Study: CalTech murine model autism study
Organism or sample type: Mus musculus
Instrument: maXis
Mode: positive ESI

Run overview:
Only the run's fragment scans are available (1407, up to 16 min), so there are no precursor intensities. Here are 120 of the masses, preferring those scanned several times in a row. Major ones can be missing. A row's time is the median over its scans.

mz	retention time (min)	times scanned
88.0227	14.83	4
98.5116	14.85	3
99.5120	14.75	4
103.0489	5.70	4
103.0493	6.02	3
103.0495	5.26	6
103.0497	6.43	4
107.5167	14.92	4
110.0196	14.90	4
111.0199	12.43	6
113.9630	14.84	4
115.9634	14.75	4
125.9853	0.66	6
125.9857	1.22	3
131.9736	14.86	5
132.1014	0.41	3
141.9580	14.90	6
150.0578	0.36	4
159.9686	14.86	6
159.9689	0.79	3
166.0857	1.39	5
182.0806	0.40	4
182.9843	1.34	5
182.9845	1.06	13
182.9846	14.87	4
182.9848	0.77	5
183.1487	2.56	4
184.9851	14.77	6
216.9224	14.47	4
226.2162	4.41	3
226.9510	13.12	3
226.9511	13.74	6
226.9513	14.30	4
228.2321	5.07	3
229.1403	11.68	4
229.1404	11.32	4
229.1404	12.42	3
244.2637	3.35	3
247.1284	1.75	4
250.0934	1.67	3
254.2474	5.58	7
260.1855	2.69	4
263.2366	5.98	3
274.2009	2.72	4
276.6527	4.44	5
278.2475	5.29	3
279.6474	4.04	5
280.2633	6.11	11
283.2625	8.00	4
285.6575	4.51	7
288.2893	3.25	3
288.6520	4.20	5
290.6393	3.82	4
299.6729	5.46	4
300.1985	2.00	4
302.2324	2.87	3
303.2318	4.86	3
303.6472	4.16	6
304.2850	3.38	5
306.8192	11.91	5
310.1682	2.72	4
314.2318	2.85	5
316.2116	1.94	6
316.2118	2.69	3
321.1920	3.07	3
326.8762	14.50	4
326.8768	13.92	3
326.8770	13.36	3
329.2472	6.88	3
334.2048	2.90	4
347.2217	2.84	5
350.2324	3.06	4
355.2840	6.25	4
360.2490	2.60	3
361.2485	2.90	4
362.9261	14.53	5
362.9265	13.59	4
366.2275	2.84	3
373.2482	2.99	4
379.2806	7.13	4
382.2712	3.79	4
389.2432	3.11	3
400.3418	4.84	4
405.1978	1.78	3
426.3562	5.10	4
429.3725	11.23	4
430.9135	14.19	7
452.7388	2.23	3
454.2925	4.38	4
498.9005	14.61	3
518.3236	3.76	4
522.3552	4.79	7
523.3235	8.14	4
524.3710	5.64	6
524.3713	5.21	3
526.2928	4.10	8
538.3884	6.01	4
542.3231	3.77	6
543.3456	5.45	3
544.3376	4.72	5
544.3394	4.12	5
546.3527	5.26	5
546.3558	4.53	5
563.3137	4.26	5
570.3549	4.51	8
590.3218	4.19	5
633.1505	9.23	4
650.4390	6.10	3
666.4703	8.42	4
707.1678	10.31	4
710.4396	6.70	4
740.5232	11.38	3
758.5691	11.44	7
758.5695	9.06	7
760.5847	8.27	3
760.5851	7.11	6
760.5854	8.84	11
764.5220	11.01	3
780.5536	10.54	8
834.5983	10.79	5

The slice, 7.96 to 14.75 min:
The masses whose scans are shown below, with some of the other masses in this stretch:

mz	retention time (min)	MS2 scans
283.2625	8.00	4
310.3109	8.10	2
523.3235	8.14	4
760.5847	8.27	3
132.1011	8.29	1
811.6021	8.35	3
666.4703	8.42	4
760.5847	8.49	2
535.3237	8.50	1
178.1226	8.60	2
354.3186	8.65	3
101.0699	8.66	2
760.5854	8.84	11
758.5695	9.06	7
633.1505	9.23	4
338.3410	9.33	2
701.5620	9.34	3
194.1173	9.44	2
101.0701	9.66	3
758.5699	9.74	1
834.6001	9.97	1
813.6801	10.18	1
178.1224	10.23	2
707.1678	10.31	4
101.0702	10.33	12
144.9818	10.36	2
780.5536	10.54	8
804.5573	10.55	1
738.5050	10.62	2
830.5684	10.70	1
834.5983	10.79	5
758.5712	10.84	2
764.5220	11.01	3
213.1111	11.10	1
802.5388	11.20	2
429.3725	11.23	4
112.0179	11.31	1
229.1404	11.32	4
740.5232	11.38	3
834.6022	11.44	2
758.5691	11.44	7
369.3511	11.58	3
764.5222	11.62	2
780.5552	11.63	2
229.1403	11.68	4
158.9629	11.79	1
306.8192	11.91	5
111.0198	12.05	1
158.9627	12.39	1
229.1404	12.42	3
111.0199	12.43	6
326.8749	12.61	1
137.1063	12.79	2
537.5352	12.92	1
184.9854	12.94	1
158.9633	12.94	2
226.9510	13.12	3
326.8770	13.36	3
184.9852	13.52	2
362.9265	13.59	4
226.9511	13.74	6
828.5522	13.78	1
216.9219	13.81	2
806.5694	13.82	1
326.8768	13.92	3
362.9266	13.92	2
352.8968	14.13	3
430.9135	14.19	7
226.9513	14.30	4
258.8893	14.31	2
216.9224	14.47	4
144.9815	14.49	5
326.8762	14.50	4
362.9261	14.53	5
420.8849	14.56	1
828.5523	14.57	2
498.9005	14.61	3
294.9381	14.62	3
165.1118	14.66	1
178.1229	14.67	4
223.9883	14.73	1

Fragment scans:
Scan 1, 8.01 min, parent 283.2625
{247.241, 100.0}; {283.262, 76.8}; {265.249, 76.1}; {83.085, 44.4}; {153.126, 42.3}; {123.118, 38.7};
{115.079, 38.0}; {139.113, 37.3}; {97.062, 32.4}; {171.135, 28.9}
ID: Mass differences fit 2 H2O to 247.241. Assigned ions: 247.241 C18H31+, 83.085 C6H11+. Composition C18H35O2+; not identified further. Some main peaks are unassigned, so the spectrum may be mixed.

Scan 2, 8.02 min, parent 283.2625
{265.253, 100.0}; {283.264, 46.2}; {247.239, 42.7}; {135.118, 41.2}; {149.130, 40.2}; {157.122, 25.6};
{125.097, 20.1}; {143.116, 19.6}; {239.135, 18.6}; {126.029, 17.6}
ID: Composition C18H35O2+; not identified further.

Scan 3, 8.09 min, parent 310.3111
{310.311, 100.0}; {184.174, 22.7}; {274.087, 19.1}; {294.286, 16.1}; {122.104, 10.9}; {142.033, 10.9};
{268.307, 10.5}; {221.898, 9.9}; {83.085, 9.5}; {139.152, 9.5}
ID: Best ion formula, uncertain: C20H40NO+. This scan alone may not settle the call.

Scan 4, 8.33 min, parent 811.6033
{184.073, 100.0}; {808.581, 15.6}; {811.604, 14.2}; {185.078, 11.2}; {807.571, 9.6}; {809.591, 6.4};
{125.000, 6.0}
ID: Probably PC 38:4, C46H84NO8P, as [M+H]+. The selected precursor is its M+1 isotope peak. Estimated probability 0.90.

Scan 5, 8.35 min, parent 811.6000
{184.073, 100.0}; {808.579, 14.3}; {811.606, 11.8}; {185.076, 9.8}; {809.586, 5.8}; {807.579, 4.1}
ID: Probably PC 38:4, C46H84NO8P, as [M+H]+. The selected precursor is its M+1 isotope peak. Estimated probability 0.84.

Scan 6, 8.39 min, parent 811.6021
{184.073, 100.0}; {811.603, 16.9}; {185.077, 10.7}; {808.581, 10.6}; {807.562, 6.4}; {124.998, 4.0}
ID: Probably PC 38:4, C46H84NO8P, as [M+H]+. The selected precursor is its M+1 isotope peak. Estimated probability 0.89.

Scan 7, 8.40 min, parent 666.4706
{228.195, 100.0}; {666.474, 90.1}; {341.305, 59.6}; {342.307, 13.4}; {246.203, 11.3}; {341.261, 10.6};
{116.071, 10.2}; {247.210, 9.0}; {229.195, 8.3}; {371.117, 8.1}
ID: Fragment formulas: 341.305 C21H41O3+, 228.195 C13H26NO2+, 116.071 C5H10NO2+. Best ion formula, uncertain: C34H69NO9P+. Estimated probability 0.57.

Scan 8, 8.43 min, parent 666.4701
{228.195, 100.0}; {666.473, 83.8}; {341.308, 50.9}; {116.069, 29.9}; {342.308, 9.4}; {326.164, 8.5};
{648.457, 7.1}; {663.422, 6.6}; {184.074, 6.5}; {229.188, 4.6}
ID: Peaks explained: 648.457 C34H67NO8P+, 228.195 C13H26NO2+, 116.069 C5H10NO2+. Best ion formula, uncertain: C34H69NO9P+. Estimated probability 0.53.

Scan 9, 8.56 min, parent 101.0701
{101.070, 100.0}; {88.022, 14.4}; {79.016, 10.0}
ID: Best ion formula, uncertain: C4H9N2O+.

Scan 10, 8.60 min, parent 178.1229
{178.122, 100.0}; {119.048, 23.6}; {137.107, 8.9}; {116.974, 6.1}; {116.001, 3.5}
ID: Best ion formula, uncertain: C11H16NO+. Estimated probability 0.88.

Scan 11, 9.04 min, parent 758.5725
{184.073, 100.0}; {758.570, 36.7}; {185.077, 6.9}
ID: Tentatively the lipid PC 34:2 (C42H80NO8P, [M+H]+). Estimated probability 0.54.

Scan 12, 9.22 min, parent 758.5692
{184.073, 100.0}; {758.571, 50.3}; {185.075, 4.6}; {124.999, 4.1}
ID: Fragments: 184.073 C5H15NO4P+, 124.999 C2H6O4P+. Tentatively the lipid PC 34:2 (C42H80NO8P, [M+H]+). Estimated probability 0.54.

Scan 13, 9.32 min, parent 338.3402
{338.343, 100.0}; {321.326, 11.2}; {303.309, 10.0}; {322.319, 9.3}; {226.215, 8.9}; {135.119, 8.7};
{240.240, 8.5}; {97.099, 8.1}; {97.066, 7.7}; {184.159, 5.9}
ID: Composition C22H44NO+; not identified further. This scan alone may not settle the call.

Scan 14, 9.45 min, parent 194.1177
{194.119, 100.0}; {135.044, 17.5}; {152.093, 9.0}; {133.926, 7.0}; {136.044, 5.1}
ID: Mass differences fit C3H9N to 135.044. Composition C11H16NO2+; not identified further.

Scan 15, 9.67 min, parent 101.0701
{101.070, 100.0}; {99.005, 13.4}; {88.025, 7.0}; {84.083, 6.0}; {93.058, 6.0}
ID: Composition C4H9N2O+; not identified further. This scan alone may not settle the call.

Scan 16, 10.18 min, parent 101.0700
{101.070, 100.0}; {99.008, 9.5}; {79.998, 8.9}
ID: Best ion formula, uncertain: C4H9N2O+. This scan alone may not settle the call.

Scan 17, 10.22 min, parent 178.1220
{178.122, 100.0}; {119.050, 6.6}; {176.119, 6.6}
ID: Composition C11H16NO+; not identified further. This scan alone may not settle the call. Estimated probability 0.95.

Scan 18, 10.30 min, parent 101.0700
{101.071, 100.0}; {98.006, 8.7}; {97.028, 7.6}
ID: Best ion formula, uncertain: C4H9N2O+. This scan alone may not settle the call.

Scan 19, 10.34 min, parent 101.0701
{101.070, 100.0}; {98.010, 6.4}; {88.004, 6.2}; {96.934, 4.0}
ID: Best ion formula, uncertain: C4H9N2O+. This scan alone may not settle the call.

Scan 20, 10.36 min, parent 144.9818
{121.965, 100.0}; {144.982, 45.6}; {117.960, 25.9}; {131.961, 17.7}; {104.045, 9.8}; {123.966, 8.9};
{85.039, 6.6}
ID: Reads as inorganic or metal-containing ion. Estimated probability 0.80.

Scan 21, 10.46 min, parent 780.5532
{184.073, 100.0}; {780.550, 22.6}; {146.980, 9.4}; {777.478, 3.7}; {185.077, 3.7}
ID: Best ion formula, uncertain: C42H80NNaO8P+. Estimated probability 0.62. Class: Glycerophospholipids.

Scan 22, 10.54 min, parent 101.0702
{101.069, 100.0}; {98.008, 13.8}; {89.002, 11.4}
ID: Best ion formula, uncertain: C4H9N2O+. This scan alone may not settle the call.

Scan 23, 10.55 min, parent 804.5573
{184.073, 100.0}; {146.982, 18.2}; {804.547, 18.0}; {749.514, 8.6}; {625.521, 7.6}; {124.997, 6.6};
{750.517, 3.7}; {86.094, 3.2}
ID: Probably PC 38:7, C46H78NO8P, as [M+H]+. Estimated probability 0.86.

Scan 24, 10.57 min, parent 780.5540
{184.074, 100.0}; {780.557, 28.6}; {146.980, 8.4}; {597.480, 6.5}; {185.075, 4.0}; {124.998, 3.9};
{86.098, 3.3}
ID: Best ion formula, uncertain: C42H80NNaO8P+. Estimated probability 0.62.

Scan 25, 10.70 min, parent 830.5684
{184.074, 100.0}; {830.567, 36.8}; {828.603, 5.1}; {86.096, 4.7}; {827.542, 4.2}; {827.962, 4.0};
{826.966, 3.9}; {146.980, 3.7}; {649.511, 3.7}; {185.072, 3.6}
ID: C48H81NO8P+; most likely C48H80NO8P as [M+H]+. No structure assigned. Estimated probability 0.81.

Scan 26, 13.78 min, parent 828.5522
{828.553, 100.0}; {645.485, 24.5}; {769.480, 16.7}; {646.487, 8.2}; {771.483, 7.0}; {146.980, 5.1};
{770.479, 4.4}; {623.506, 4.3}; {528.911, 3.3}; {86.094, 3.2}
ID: Mass differences fit C3H9N to 769.480. C46H80NNaO8P+; most likely C46H80NO8P as [M+Na]+. No structure assigned. Estimated probability 0.75. Class: Glycerophospholipids.

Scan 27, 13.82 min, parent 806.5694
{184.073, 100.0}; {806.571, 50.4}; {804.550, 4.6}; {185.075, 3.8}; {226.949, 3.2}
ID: Fragments are those of a phosphatidylcholine. Mass fits PC 38:6, C46H80NO8P, as [M+H]+. Sum composition; the individual chains are not resolved.

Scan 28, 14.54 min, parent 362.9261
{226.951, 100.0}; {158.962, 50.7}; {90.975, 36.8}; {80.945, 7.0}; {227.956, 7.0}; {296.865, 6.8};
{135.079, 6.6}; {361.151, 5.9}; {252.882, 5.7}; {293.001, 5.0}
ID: Reads as salt cluster ion. Estimated probability 0.80.

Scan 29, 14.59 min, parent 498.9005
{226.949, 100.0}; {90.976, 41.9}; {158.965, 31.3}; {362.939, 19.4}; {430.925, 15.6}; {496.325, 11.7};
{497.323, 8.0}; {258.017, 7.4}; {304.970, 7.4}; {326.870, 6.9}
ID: Reads as salt cluster ion. This scan alone may not settle the call. Estimated probability 0.78.

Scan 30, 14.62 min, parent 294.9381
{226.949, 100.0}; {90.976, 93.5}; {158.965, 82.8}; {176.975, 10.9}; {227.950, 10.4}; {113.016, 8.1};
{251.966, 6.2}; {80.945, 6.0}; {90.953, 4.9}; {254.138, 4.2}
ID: Reads as salt cluster ion. Estimated probability 0.80.

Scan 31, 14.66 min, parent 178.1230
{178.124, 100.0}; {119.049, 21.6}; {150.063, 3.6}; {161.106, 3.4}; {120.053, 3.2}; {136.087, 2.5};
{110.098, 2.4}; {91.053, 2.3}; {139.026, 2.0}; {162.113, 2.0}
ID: Mass differences fit C3H9N to 119.049. Tentative formulas, best first: C11H16NO+, score 0.31. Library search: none.

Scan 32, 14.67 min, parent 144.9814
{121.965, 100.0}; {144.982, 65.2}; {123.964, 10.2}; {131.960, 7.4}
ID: Reads as inorganic or metal-containing ion. Estimated probability 0.80.

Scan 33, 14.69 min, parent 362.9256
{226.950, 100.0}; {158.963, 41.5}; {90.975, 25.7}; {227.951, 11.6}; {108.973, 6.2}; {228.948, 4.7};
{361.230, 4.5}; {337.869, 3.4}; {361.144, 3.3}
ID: Reads as salt cluster ion. Estimated probability 0.80.

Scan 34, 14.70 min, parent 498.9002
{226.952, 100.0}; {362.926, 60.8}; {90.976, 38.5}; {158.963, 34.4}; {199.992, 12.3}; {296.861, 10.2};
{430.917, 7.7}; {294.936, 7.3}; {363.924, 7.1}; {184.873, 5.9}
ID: Reads as salt cluster ion. Estimated probability 0.80.

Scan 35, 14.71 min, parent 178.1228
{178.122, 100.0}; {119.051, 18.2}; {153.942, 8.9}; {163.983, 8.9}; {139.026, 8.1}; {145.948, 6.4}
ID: Composition C11H16NO+; not identified further. This scan alone may not settle the call.

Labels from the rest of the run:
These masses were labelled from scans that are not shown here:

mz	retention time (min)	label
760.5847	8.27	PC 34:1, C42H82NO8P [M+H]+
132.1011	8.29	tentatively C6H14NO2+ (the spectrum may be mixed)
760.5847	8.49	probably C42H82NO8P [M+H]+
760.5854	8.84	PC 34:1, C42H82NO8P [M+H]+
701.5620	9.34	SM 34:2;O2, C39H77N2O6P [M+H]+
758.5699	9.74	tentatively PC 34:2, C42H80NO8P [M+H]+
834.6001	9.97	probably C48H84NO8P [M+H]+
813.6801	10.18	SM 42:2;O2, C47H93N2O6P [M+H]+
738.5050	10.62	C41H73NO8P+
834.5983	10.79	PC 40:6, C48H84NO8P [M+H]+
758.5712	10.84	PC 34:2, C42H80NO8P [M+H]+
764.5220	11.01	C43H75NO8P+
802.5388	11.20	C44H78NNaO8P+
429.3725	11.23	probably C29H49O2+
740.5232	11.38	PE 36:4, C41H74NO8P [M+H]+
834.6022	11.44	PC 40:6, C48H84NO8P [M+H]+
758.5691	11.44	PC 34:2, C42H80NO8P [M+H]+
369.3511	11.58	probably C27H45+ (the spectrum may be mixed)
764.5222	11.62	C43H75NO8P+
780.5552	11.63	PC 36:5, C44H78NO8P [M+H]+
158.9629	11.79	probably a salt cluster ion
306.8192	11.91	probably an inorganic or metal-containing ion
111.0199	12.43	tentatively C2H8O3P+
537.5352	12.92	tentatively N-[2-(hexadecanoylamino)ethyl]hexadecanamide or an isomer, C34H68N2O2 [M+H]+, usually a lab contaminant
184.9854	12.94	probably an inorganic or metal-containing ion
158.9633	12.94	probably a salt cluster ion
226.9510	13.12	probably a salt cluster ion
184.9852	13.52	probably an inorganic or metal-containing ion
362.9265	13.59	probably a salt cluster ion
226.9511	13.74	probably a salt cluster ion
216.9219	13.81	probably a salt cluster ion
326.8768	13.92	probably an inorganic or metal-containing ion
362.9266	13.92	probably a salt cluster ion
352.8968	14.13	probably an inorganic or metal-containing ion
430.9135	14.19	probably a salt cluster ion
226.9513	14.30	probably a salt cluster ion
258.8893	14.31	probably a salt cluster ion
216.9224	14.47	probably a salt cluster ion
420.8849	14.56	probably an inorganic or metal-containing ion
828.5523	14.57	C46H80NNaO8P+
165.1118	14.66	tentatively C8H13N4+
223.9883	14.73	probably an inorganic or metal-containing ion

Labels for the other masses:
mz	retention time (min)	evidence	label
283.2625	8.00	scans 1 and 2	probably C18H35O2+ (the spectrum may be mixed)
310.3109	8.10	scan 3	tentatively C20H40NO+
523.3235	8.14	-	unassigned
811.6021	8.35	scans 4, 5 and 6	perhaps an isotope peak of C46H85NO8P+
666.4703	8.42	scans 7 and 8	tentatively C34H69NO9P+
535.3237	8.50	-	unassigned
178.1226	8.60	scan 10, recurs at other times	tentatively C11H16NO+ (perhaps background, or a peak's tail)
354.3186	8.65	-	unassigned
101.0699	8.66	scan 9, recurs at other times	tentatively C4H9N2O+ (perhaps background, or a peak's tail)
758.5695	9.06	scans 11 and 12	tentatively PC 34:2, C42H80NO8P [M+H]+
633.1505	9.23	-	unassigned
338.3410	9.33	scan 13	probably C22H44NO+
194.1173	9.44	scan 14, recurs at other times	probably C11H16NO2+ (perhaps background, or a peak's tail)
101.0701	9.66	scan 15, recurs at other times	probably C4H9N2O+ (perhaps background, or a peak's tail)
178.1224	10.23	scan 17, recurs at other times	probably C11H16NO+ (perhaps background, or a peak's tail)
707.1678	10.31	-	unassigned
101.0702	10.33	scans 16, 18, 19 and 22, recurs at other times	tentatively C4H9N2O+ (perhaps background, or a peak's tail)
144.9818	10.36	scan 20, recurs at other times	probably an inorganic or metal-containing ion (perhaps background, or a peak's tail)
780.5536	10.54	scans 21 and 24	tentatively C42H80NNaO8P+
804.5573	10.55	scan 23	likely PC 38:7, C46H78NO8P [M+H]+
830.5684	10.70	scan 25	probably C48H80NO8P [M+H]+
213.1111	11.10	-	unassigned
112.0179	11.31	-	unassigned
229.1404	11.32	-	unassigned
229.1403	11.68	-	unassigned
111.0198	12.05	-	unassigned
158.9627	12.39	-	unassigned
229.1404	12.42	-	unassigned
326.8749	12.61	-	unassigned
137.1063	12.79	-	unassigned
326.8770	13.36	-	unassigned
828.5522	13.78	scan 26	probably C46H80NO8P [M+Na]+
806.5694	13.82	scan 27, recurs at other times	PC 38:6, C46H80NO8P [M+H]+ (perhaps background, or a peak's tail)
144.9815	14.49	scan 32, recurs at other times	probably an inorganic or metal-containing ion (perhaps background, or a peak's tail)
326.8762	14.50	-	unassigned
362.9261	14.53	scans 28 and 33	probably a salt cluster ion
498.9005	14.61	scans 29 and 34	probably a salt cluster ion
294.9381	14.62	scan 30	probably a salt cluster ion
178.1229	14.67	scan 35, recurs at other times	probably C11H16NO+ (perhaps background, or a peak's tail)